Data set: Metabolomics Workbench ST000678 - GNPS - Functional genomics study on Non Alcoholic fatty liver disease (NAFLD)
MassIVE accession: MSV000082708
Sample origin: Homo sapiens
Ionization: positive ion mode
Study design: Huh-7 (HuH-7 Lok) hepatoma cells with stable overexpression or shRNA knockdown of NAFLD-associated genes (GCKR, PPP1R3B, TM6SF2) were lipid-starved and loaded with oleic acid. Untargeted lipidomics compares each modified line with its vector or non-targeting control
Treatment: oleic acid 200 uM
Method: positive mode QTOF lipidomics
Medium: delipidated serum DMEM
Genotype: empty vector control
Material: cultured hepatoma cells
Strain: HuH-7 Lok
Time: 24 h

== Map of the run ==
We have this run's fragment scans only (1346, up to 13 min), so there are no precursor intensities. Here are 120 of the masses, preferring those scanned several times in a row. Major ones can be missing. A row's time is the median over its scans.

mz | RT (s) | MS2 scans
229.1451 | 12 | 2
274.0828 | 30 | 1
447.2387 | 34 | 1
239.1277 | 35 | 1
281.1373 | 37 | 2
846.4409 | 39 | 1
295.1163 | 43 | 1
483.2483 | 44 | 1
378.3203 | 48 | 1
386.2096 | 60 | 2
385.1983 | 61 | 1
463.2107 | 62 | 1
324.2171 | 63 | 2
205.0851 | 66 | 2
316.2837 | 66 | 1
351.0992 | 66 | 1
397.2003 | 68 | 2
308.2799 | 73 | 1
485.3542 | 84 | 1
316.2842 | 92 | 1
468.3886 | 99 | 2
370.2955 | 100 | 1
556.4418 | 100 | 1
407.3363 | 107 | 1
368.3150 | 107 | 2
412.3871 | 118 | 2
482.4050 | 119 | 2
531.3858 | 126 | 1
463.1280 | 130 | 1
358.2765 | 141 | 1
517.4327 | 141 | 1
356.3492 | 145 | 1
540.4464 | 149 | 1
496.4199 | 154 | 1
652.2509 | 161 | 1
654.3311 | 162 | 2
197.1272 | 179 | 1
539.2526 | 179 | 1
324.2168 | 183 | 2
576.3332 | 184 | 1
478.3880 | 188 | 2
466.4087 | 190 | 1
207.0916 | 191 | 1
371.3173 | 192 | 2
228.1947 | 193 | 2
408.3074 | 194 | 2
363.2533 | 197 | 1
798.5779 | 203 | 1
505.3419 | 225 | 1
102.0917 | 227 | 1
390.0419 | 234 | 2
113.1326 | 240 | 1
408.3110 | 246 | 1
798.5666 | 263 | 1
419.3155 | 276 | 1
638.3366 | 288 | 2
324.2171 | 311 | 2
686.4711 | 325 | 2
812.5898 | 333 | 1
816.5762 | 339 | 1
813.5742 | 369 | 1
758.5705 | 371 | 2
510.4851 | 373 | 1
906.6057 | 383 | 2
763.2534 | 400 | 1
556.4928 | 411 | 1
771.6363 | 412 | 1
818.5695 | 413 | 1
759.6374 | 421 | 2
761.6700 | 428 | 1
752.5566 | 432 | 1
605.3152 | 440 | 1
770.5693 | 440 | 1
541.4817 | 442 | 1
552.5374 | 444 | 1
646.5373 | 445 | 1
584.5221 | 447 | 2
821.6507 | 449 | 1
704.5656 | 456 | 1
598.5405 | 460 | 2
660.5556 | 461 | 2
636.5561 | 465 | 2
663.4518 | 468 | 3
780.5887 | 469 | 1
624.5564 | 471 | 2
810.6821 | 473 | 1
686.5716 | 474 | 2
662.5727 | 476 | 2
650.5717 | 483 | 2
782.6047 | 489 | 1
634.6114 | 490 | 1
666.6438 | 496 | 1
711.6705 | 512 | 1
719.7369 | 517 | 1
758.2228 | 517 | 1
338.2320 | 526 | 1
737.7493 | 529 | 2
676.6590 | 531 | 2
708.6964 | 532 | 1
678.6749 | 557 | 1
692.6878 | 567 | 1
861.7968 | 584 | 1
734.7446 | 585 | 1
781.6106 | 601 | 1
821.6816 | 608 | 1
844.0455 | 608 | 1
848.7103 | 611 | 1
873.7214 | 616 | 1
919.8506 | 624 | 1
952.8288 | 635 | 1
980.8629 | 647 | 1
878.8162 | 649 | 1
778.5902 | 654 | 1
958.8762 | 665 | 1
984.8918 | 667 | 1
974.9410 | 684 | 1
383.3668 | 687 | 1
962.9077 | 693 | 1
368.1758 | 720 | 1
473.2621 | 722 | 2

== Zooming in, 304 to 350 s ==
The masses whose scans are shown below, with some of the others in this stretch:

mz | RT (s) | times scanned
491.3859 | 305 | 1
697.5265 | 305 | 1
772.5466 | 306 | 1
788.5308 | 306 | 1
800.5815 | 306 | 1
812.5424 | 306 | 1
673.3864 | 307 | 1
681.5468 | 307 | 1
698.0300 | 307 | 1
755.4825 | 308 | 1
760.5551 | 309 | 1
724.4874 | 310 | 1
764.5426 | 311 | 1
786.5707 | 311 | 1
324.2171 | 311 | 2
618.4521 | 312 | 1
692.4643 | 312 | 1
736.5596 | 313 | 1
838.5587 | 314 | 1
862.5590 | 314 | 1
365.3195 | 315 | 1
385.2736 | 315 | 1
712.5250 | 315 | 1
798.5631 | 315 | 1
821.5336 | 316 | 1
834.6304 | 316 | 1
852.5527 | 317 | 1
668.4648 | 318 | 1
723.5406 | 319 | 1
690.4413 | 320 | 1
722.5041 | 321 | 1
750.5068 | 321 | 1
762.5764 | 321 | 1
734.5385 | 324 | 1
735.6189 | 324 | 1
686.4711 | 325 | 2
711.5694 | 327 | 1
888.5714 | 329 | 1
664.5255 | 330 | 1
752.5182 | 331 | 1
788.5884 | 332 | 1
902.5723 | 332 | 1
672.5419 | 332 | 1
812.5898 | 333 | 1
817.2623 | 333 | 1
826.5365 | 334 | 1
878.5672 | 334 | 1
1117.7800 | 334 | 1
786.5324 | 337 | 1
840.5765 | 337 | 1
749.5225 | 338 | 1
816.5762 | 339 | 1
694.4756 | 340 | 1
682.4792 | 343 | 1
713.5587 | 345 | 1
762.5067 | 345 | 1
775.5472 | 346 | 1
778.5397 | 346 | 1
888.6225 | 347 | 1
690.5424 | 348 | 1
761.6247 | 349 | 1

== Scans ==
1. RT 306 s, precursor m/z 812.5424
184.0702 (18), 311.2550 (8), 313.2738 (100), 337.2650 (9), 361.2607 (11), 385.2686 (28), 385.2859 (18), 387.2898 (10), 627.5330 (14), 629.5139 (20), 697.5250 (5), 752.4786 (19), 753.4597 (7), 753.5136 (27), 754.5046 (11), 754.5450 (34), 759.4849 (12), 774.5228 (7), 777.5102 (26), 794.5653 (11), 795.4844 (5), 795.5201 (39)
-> A weak lead: PS 38:4, C44H78NO10P, [M+H]+. This scan alone may not settle the call. (p = 0.70).
Fragment ions: 313.2738: C19H37O3+; 361.2607: C22H35NO3+•; 385.2686: C18H42O6P+; 387.2898: C25H39O3+; 627.5330: C41H71O4+ (C3H8NO6P lost); 629.5139: C40H69O5+ (C4H10NO5P lost); 754.5046: C41H73NO9P+ (C3H6O lost); 774.5228: C41H77NO10P+ (C3H2 lost); 777.5102: C44H74O9P+ (H2O + NH3 lost); 795.5201: C44H76O10P+ (NH3 lost)

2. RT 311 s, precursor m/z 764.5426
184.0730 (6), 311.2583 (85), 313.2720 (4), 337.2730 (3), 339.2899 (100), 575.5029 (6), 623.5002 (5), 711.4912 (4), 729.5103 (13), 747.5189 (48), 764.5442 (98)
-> Ion formula probably C40H79NO10P+.
Fragment ions: 184.0730: C5H15NO4P+; 311.2583: C19H35O3+; 313.2720: C19H37O3+; 339.2899: C21H39O3+; 575.5029: C37H67O4+; 623.5002: C34H72O7P+ (C6H7NO3 lost); 729.5103: C40H74O9P+ (H2O + NH3 lost); 747.5189: C40H76O10P+ (NH3 lost); 764.5442: C40H79NO10P+ precursor

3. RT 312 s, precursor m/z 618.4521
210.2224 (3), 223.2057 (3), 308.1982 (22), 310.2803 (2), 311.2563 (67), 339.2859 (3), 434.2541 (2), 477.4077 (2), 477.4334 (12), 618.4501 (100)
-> Ion formula probably C33H65NO7P+. This scan alone may not settle the call. (p = 0.69).
Fragment ions: 311.2563: C19H35O3+; 618.4501: C33H65NO7P+ precursor

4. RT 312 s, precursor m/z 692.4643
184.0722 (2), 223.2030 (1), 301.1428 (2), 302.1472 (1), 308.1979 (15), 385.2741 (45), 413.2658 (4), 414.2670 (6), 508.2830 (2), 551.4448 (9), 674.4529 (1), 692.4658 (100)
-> A weak lead: PE O-34:7, C39H66NO7P, [M+H]+. (p = 0.69).
Fragment ions: 308.1979: C14H31NO4P+; 385.2741: C25H37O3+; 508.2830: C27H43NO6P+ (C12H24O lost); 551.4448: C37H59O3+ (C2H8NO4P lost); 692.4658: C39H67NO7P+ precursor

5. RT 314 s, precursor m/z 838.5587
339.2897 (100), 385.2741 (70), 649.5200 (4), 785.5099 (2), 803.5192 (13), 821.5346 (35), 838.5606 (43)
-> Ion formula probably C46H81NO10P+.
Fragment ions: 339.2897: C21H39O3+; 385.2741: C25H37O3+; 803.5192: C46H76O9P+ (H2O + NH3 lost); 821.5346: C46H78O10P+ (NH3 lost); 838.5606: C46H81NO10P+ precursor

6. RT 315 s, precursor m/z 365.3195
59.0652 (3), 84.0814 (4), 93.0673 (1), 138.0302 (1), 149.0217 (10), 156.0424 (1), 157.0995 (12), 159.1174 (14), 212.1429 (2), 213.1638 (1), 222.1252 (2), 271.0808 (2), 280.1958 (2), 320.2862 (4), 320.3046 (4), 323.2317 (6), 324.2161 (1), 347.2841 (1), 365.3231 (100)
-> Small ions: 159.1174 C12H15+, 84.0814 C5H10N+.

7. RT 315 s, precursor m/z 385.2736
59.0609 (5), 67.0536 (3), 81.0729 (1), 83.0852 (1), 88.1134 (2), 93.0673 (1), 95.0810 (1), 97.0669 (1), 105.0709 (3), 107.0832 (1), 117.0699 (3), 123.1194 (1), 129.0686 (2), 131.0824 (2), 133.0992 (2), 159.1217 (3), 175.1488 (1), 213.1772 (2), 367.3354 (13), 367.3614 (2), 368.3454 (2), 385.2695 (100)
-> Small ions: 117.0699 C9H9+, 83.0852 C6H11+, 67.0536 C5H7+, 59.0609 C2H7N2+.

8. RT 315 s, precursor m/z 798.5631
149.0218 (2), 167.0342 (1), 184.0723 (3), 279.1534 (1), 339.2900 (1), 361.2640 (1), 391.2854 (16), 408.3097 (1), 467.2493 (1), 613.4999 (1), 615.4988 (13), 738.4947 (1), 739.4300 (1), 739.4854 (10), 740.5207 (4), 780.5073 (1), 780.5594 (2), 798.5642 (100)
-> Probably PC 34:1;O, C42H82NO9P, as [M+Na]+. (p = 0.78).
Fragment ions: 149.0218: C6H6NaO3+; 167.0342: C8H7O4+; 339.2900: C21H39O3+; 391.2854: C24H39O4+; 739.4854: C39H73NaO9P+ (C3H9N lost); 798.5642: C42H82NNaO9P+ precursor

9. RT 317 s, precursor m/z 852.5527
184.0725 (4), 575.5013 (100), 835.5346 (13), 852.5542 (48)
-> Ion C43H83NO13P+, likely [M+NH4]+ of C43H79O13P; structure open. (p = 0.82). Likely class: Glycerophospholipids. This scan alone may not settle the call.
Fragment ions: 575.5013: C37H67O4+; 835.5346: C43H80O13P+ (NH3 lost); 852.5542: C43H83NO13P+ precursor

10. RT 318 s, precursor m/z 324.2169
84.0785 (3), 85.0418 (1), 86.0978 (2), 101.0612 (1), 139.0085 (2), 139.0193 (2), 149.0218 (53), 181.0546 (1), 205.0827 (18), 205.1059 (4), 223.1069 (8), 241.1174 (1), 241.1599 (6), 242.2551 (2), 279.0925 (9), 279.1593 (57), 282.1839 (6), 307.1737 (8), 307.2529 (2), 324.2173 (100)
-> Composition C18H30NO4+; not identified further. This scan alone may not settle the call.

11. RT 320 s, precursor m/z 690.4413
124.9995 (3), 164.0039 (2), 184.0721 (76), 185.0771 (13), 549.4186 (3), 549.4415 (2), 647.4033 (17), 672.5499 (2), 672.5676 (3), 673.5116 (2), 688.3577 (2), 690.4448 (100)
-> Ion formula probably C37H66NNaO7P+. (p = 0.84). Likely class: Glycerophospholipids. This ion alone may not settle the call.
Fragment ions: 647.4033: C35H61NaO7P+ (C2H5N lost); 690.4448: C37H66NNaO7P+ precursor

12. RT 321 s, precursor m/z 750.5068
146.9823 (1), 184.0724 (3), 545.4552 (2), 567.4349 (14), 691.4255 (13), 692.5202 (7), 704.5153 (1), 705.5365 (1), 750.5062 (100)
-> Ion C40H74NNaO8P+, likely [M+Na]+ of C40H74NO8P; structure open. (p = 0.97). Likely class: Glycerophospholipids.
Fragment ions: 146.9823: C2H5NaO4P+; 691.4255: C37H65NaO8P+ (C3H9N lost); 750.5062: C40H74NNaO8P+ precursor

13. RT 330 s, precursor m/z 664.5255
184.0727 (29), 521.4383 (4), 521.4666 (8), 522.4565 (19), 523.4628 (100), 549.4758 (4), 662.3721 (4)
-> Probably PC O-28:0, C36H74NO7P, as [M+H]+. (p = 0.82).
Fragment ions: 184.0727: C5H15NO4P+; 521.4666: C30H66O4P+ (C6H9NO3 lost)

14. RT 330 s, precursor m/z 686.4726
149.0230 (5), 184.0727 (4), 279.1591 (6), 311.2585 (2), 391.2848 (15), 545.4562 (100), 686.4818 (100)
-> Level 3: PE 32:3 | C37H68NO8P | [M+H]+.
Fragment ions: 149.0230: C8H5O3+; 279.1591: C16H23O4+; 391.2848: C24H39O4+; 545.4562: C35H61O4+ (C2H8NO4P lost); 686.4818: C37H69NO8P+ precursor

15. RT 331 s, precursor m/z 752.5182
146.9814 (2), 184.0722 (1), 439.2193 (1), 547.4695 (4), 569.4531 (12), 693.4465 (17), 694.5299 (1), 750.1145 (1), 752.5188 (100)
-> Ion C40H76NNaO8P+, likely [M+Na]+ of C40H76NO8P; structure open. (p = 0.98). Likely class: Glycerophospholipids.
Fragment ions: 146.9814: C2H5NaO4P+; 693.4465: C37H67NaO8P+ (C3H9N lost); 752.5188: C40H76NNaO8P+ precursor

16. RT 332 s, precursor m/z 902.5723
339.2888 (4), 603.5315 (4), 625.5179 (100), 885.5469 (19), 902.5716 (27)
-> Ion C47H85NO13P+, likely [M+NH4]+ of C47H81O13P; structure open. (p = 1.00). Likely class: Glycerophospholipids.
Fragment ions: 339.2888: C21H39O3+; 885.5469: C47H82O13P+ (NH3 lost); 902.5716: C47H85NO13P+ precursor

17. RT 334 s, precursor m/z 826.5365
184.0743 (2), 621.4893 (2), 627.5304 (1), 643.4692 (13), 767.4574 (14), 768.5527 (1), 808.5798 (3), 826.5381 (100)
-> Ion C46H78NNaO8P+, likely [M+Na]+ of C46H78NO8P; structure open. (p = 0.99). Likely class: Glycerophospholipids.
Fragment ions: 767.4574: C43H69NaO8P+ (C3H9N lost); 826.5381: C46H78NNaO8P+ precursor

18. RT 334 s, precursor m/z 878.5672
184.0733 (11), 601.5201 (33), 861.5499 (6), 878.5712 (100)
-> Composition C45H85NO13P+; not identified further. (p = 0.95). Likely class: Glycerophospholipids.
Fragment ions: 184.0733: C5H15NO4P+; 601.5201: C39H69O4+; 861.5499: C45H82O13P+ (NH3 lost); 878.5712: C45H85NO13P+ precursor

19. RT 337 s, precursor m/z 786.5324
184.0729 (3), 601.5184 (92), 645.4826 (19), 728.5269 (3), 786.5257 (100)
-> Composition C42H77NO10P+; not identified further. (p = 1.00). Likely class: Glycerophospholipids.
Fragment ions: 601.5184: C39H69O4+ (C3H8NO6P lost); 645.4826: C36H70O7P+ (C6H7NO3 lost); 786.5257: C42H77NO10P+ precursor

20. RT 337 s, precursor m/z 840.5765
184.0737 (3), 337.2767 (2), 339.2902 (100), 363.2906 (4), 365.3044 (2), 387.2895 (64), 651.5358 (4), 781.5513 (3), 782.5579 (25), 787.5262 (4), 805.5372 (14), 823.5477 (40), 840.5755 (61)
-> Ion C46H83NO10P+, likely [M+NH4]+ of C46H79O10P; structure open. (p = 0.99). Likely class: Glycerophospholipids.
Fragment ions: 339.2902: C21H39O3+; 387.2895: C25H39O3+; 805.5372: C46H78O9P+ (H2O + NH3 lost); 823.5477: C46H80O10P+ (NH3 lost); 840.5755: C46H83NO10P+ precursor

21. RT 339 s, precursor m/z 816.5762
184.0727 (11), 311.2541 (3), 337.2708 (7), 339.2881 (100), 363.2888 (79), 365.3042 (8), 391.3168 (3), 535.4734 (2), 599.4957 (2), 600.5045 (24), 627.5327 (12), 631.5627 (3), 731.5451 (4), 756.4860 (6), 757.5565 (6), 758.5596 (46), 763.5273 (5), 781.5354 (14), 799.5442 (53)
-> Ion C44H83NO10P+, likely [M+NH4]+ of C44H79O10P; structure open. (p = 0.97). Likely class: Glycerophospholipids.
Fragment ions: 184.0727: C5H15NO4P+; 337.2708: C21H37O3+; 339.2881: C21H39O3+; 363.2888: C23H39O3+; 365.3042: C23H41O3+; 627.5327: C41H71O4+; 763.5273: C44H76O8P+ (2 H2O + NH3 lost); 781.5354: C44H78O9P+ (H2O + NH3 lost); 799.5442: C44H80O10P+ (NH3 lost)

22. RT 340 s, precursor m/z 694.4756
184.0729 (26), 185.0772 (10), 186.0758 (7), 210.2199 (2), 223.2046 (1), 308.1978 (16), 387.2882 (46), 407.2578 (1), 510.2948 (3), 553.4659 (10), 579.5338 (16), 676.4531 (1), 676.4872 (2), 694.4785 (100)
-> The ion is best explained as C39H69NO7P+.
Fragment ions: 184.0729: C5H15NO4P+; 308.1978: C14H31NO4P+; 387.2882: C25H39O3+; 510.2948: C27H45NO6P+ (C12H24O lost); 694.4785: C39H69NO7P+ precursor

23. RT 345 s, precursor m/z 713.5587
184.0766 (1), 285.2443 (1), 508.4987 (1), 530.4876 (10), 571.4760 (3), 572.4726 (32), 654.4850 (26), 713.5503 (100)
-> [M+Na]+ of SM 33:0;O2, C38H79N2O6P. (p = 0.95).
Fragment ions: 654.4850: C35H70NNaO6P+ (C3H9N lost); 713.5503: C38H79N2NaO6P+ precursor

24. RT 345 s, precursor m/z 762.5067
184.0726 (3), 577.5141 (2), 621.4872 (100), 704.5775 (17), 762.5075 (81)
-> Fragments are those of a phosphatidylethanolamine. Mass fits PE 38:7, C43H72NO8P, as [M+H]+.
Fragment ions: 621.4872: C41H65O4+ (C2H8NO4P lost); 762.5075: C43H73NO8P+ precursor

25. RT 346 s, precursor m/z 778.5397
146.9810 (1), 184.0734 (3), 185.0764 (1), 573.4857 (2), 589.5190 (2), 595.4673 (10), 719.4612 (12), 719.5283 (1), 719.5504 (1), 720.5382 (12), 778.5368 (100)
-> Probably PC 36:6, C44H76NO8P, as [M+H]+. (p = 0.75).
Fragment ions: 184.0734: C5H15NO4P+; 573.4857: C37H65O4+; 589.5190: C38H69O4+ (C6H8NO4P lost); 719.4612: C41H68O8P+ (C3H9N lost); 778.5368: C44H77NO8P+ precursor

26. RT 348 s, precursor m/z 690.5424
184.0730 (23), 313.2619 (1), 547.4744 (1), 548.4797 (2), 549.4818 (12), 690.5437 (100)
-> ether phosphatidylcholine; PC O-30:1; C38H76NO7P; [M+H]+.
Fragment ions: 184.0730: C5H15NO4P+; 548.4797: C31H67NO4P+ (C7H10O3 lost); 690.5437: C38H77NO7P+ precursor

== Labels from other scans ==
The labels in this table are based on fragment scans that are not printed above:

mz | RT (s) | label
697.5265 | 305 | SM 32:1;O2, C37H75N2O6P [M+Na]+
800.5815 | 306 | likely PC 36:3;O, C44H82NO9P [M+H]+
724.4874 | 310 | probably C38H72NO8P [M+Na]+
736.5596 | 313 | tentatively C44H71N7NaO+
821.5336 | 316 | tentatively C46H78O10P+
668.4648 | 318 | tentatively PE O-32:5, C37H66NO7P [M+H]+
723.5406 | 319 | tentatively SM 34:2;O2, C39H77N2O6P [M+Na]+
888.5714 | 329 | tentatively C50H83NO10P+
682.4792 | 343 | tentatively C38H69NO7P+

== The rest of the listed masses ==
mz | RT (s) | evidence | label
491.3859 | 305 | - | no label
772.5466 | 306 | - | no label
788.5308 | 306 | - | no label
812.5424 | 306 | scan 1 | tentatively PS 38:4, C44H78NO10P [M+H]+
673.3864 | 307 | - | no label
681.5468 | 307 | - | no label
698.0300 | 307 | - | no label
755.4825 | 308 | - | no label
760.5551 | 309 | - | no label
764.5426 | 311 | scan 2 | tentatively C40H79NO10P+
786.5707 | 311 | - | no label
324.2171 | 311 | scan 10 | probably C18H30NO4+
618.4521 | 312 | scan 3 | tentatively C33H65NO7P+
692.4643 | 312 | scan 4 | tentatively PE O-34:7, C39H66NO7P [M+H]+
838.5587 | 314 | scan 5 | tentatively C46H81NO10P+
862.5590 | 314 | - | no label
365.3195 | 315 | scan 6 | no label
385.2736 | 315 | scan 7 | no label
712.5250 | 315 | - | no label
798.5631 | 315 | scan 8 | likely PC 34:1;O, C42H82NO9P [M+Na]+
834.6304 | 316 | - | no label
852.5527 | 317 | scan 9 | probably C43H79O13P [M+NH4]+
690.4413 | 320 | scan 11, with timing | probably [M+Na]+ of the molecule that gives 668.4648 (tentatively PE O-32:5)
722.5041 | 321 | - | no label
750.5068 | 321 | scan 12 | probably C40H74NO8P [M+Na]+
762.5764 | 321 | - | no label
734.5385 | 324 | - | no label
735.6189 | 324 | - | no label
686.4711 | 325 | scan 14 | PE 32:3, C37H68NO8P [M+H]+
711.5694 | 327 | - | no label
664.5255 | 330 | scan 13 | likely PC O-28:0, C36H74NO7P [M+H]+
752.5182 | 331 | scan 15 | probably C40H76NO8P [M+Na]+
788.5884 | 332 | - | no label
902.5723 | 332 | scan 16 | probably C47H81O13P [M+NH4]+
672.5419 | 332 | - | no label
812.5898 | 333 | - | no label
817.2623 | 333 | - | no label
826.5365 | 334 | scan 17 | probably C46H78NO8P [M+Na]+
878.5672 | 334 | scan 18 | C45H85NO13P+
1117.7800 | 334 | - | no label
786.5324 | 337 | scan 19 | C42H77NO10P+
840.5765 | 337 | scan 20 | probably C46H79O10P [M+NH4]+
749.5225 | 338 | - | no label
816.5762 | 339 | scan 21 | probably C44H79O10P [M+NH4]+
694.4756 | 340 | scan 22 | C39H69NO7P+
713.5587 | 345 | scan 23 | SM 33:0;O2, C38H79N2O6P [M+Na]+
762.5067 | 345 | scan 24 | PE 38:7, C43H72NO8P [M+H]+
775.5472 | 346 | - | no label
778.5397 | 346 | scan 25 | likely PC 36:6, C44H76NO8P [M+H]+
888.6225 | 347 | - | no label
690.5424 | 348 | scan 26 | PC O-30:1, C38H76NO7P [M+H]+
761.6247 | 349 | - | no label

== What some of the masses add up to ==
- At 318 s, 2 masses probably come from one molecule, tentatively PE O-32:5 (C37H66NO7P): 668.4648 [M+H]+ and 690.4413 [M+Na]+.